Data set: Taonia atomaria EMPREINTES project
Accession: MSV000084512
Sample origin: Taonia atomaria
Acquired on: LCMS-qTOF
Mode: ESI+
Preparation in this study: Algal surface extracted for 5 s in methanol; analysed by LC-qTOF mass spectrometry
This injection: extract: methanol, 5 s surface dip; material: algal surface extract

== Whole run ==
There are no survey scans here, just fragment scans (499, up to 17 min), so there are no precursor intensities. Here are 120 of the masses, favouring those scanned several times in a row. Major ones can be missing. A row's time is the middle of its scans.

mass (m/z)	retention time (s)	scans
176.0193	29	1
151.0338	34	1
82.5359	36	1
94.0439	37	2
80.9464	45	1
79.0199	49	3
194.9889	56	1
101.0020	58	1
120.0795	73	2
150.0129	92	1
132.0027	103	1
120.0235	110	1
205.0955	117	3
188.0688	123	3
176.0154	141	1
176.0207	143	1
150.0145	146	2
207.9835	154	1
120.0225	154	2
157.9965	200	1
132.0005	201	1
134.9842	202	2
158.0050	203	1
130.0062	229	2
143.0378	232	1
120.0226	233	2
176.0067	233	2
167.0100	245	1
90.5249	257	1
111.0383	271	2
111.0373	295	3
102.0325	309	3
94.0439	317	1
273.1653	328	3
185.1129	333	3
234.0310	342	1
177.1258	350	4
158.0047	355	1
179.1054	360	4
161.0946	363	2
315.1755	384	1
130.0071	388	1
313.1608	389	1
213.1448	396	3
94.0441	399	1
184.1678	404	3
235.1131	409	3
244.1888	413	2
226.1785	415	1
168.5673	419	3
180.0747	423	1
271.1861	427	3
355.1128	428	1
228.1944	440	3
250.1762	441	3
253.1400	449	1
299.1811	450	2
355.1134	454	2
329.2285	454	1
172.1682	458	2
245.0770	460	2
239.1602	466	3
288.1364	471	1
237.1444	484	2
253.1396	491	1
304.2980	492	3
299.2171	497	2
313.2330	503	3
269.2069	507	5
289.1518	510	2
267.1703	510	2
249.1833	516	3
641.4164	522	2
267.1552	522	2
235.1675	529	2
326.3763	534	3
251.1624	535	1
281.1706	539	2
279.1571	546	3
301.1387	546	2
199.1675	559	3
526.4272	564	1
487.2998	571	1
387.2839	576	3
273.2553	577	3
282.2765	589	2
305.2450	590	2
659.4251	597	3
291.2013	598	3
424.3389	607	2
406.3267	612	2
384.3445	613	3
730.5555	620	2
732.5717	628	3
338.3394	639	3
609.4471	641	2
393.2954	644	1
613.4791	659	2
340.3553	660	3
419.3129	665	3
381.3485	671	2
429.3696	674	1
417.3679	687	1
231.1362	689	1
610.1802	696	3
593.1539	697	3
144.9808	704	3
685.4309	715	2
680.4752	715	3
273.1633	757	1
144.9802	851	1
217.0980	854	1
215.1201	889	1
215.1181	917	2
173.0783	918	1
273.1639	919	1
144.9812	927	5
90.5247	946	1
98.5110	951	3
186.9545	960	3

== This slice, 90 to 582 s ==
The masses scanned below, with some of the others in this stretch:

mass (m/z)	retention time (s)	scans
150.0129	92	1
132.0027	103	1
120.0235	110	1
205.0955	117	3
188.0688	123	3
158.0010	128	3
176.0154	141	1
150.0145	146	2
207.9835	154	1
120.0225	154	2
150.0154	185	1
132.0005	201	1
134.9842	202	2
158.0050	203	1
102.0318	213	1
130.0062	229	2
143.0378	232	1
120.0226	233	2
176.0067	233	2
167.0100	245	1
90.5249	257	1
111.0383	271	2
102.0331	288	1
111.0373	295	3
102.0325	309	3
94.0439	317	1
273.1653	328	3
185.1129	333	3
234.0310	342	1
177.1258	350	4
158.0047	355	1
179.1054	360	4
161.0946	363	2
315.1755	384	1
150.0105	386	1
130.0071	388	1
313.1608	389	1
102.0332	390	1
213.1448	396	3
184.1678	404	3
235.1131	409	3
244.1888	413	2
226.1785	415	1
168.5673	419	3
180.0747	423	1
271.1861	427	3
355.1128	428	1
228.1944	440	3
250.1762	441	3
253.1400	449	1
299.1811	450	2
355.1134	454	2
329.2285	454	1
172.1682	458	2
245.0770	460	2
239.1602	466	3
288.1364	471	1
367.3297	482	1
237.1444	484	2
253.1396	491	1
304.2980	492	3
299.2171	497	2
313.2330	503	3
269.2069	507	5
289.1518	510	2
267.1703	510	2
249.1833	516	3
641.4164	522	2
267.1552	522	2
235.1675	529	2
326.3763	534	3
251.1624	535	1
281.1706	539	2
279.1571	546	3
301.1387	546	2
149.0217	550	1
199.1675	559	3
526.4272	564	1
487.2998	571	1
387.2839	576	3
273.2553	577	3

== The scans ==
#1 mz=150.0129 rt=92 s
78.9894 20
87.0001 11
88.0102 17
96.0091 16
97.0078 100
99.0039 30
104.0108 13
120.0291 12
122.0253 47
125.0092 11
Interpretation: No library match. No formula scored well.

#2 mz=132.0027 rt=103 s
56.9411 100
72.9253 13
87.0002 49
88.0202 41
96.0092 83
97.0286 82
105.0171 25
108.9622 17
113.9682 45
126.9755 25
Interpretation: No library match. No formula scored well.

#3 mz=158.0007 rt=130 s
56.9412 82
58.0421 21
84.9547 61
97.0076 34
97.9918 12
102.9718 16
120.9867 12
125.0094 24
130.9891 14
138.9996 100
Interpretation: Probably not a sample metabolite as such: calcium adduct ion, CaC6H7ONa+. This scan alone may not settle the call. Confidence 0.84.

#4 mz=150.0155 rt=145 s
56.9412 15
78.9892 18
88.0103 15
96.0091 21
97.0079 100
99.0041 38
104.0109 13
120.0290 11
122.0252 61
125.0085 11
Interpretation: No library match. No formula scored well. Neutral losses: CH2O2 to 104.0109. Fragments with one fitting formula: 96.0091 C4H2NO2+.

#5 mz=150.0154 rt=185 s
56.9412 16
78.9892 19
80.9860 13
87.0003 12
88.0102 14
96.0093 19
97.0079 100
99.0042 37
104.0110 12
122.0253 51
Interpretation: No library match. No formula scored well. Neutral losses: CH2O2 to 104.0110.

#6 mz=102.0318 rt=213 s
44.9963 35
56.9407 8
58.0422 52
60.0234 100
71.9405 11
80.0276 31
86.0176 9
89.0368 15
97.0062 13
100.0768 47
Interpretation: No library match. No formula scored well. Neutral losses: CO2 to 58.0422.

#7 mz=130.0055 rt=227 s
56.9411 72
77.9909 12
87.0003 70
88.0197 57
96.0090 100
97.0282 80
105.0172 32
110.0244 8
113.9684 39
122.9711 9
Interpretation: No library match. No formula scored well. Neutral losses: HNCO to 87.0003.

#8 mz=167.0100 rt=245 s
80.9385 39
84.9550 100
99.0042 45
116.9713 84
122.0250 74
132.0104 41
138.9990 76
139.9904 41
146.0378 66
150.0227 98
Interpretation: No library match. No formula scored well.

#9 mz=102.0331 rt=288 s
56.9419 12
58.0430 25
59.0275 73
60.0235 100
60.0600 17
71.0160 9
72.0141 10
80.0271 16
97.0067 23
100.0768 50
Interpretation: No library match. No formula scored well. Neutral losses: C2H2O to 60.0235, HNCO to 59.0275, CO2 to 58.0430.

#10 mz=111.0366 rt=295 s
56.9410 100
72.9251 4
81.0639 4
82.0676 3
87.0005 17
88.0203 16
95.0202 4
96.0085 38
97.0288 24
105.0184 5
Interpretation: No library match. No formula scored well.

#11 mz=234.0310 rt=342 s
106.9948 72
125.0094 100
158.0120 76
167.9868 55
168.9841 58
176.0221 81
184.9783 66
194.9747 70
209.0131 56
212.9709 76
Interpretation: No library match. No formula scored well.

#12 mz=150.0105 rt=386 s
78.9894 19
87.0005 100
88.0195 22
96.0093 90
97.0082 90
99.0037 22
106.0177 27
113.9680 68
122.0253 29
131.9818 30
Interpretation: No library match. No formula scored well.

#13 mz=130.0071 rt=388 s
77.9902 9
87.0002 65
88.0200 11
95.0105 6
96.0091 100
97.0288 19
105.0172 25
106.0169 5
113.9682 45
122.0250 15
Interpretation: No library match. No formula scored well.

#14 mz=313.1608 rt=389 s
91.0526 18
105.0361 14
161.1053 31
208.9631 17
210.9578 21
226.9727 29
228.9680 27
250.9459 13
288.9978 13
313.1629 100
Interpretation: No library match. No formula scored well.

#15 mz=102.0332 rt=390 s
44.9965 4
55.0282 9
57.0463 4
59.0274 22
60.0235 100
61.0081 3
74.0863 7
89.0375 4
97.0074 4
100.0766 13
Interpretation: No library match. No formula scored well. Neutral losses: C2H2O to 60.0235, HNCO to 59.0274.

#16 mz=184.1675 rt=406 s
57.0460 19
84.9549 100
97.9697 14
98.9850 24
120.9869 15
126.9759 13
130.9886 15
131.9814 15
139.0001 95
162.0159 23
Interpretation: Tentative composition C11H22NO+. This scan alone may not settle the call. Much of the strong signal is not assigned to this ion.

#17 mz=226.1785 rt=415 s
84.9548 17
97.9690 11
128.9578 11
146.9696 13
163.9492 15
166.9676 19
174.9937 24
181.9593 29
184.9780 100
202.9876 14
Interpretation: Tentative composition C13H24NO2+. This ion alone may not settle the call. Much of the strong signal is not assigned to this ion.

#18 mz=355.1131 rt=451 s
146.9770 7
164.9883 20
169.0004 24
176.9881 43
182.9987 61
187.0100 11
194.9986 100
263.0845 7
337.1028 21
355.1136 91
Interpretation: Tentative composition C18H20NaO6+. This scan alone may not settle the call. Much of the strong signal is not assigned to this ion.

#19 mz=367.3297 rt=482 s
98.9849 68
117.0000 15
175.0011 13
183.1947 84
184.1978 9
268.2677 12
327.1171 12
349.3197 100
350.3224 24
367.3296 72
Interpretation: Tentative composition C22H43N2O2+. Much of the strong signal is not assigned to this ion.

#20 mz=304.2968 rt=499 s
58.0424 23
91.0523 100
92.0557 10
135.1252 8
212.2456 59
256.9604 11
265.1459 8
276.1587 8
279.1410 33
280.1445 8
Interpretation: The ion is C21H38N+. This scan alone may not settle the call. Much of the strong signal is not assigned to this ion.

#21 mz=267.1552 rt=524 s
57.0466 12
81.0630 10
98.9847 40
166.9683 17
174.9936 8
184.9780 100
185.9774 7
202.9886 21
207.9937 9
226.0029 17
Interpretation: The ion is C13H24NaO4+. This ion alone may not settle the call. Much of the strong signal is not assigned to this ion.

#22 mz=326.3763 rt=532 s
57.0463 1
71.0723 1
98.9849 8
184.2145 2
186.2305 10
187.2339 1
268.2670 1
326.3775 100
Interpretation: The ion is C22H48N+. This scan alone may not settle the call.

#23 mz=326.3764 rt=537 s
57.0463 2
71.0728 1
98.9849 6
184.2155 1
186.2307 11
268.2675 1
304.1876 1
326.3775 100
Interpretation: The ion is C22H48N+. This scan alone may not settle the call.

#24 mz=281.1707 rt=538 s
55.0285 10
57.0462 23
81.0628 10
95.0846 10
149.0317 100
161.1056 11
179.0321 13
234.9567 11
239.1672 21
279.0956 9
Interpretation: Tentative composition C14H26NaO4+. This ion alone may not settle the call. Much of the strong signal is not assigned to this ion.

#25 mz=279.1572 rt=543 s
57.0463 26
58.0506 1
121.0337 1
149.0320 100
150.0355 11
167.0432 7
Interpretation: The ion is C16H23O4+. This scan alone may not settle the call. Much of the strong signal is not assigned to this ion.

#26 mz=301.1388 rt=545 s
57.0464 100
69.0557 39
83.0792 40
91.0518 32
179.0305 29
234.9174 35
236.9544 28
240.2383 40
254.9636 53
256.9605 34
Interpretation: Tentative composition C16H22NaO4+. This scan alone may not settle the call. Much of the strong signal is not assigned to this ion.

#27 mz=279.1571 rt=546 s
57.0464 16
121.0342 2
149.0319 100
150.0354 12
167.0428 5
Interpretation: Tentative composition C16H23O4+. This scan alone may not settle the call. Much of the strong signal is not assigned to this ion.

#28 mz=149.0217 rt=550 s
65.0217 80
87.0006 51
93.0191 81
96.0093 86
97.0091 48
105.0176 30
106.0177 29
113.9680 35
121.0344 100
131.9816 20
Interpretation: Tentative composition C8H5O3+. This scan alone may not settle the call. Much of the strong signal is not assigned to this ion.

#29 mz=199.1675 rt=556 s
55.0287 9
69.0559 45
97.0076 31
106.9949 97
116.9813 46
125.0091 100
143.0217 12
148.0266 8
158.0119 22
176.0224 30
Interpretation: Tentative composition C12H23O2+. This scan alone may not settle the call. Much of the strong signal is not assigned to this ion.

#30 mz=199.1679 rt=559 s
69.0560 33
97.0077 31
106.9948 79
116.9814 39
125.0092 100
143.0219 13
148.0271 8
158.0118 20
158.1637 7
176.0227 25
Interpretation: Tentative composition C12H23O2+. This scan alone may not settle the call. Much of the strong signal is not assigned to this ion.

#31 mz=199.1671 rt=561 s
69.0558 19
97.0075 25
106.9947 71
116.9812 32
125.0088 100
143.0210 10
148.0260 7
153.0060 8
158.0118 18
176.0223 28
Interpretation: Tentative composition C12H23O2+. This scan alone may not settle the call. Much of the strong signal is not assigned to this ion.

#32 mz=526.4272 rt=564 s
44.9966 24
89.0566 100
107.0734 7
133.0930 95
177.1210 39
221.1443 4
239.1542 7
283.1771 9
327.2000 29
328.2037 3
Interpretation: The ion is C27H60NO8+. This scan alone may not settle the call.

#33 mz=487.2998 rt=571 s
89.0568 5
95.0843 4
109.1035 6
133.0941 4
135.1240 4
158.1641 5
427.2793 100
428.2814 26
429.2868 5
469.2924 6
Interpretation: C27H44NaO6+; most likely C27H44O6 as [M+Na]+. No structure assigned. Confidence 0.91.
Annotated peaks: m/z 427.2793 C25H40NaO4+; m/z 469.2924 C27H42NaO5+

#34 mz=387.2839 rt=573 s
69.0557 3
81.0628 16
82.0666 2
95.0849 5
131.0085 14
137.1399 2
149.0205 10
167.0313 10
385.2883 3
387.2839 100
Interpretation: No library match. No formula scored well.

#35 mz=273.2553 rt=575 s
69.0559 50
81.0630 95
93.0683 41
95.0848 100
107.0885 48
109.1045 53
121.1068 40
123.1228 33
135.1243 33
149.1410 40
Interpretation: Tentative composition C20H33+. Much of the strong signal is not assigned to this ion.

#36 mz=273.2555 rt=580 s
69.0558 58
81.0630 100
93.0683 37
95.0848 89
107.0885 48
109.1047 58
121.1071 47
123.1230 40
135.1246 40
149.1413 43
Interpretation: Tentative composition C20H33+. Much of the strong signal is not assigned to this ion.

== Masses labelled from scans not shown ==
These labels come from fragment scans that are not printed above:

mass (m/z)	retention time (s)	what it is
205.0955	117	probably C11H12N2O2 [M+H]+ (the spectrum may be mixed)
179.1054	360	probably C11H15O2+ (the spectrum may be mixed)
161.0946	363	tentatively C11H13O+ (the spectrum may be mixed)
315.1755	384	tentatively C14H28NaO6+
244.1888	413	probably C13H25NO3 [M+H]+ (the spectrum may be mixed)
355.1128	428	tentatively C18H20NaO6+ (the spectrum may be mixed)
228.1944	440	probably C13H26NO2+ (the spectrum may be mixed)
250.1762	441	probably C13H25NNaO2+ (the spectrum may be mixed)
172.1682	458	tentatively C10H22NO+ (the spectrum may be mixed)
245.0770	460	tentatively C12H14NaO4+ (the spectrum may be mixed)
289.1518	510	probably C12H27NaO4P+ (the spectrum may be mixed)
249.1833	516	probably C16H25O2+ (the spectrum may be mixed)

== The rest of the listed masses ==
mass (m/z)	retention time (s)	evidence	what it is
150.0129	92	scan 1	not assigned
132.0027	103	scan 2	not assigned
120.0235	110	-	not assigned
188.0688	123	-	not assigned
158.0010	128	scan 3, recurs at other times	probably a calcium adduct ion (perhaps background, or a peak's tail)
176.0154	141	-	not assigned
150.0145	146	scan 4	not assigned
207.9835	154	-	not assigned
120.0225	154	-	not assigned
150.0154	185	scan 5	not assigned
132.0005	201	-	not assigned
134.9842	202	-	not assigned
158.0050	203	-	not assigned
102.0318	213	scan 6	not assigned
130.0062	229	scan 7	not assigned
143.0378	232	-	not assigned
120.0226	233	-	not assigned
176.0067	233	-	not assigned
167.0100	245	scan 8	not assigned
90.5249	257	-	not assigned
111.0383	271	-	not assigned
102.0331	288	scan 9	not assigned
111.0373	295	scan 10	not assigned
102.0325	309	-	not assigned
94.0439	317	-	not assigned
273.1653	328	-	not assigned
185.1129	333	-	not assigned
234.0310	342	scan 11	not assigned
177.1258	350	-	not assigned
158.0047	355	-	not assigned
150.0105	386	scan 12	not assigned
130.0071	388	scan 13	not assigned
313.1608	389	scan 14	not assigned
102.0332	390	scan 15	not assigned
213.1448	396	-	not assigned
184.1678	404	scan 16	tentatively C11H22NO+ (the spectrum may be mixed)
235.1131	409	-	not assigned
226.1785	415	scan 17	tentatively C13H24NO2+ (the spectrum may be mixed)
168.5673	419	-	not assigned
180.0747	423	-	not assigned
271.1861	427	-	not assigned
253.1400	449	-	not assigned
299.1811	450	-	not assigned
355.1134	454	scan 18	tentatively C18H20NaO6+ (the spectrum may be mixed)
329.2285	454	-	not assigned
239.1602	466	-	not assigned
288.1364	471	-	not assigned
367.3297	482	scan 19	tentatively C22H43N2O2+ (the spectrum may be mixed)
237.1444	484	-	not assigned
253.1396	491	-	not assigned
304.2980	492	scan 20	probably C21H38N+ (the spectrum may be mixed)
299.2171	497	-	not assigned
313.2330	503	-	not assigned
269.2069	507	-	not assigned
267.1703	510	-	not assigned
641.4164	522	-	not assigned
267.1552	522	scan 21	probably C13H24NaO4+ (the spectrum may be mixed)
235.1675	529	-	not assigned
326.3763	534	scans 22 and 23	probably C22H48N+
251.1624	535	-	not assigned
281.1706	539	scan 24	tentatively C14H26NaO4+ (the spectrum may be mixed)
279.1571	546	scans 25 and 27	probably C16H23O4+ (the spectrum may be mixed)
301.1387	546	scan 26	tentatively C16H22NaO4+ (the spectrum may be mixed)
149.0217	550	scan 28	tentatively C8H5O3+ (the spectrum may be mixed)
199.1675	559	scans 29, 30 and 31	tentatively C12H23O2+ (the spectrum may be mixed)
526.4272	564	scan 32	probably C27H60NO8+
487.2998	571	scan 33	probably C27H44O6 [M+Na]+
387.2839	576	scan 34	not assigned
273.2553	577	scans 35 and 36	tentatively C20H33+ (the spectrum may be mixed)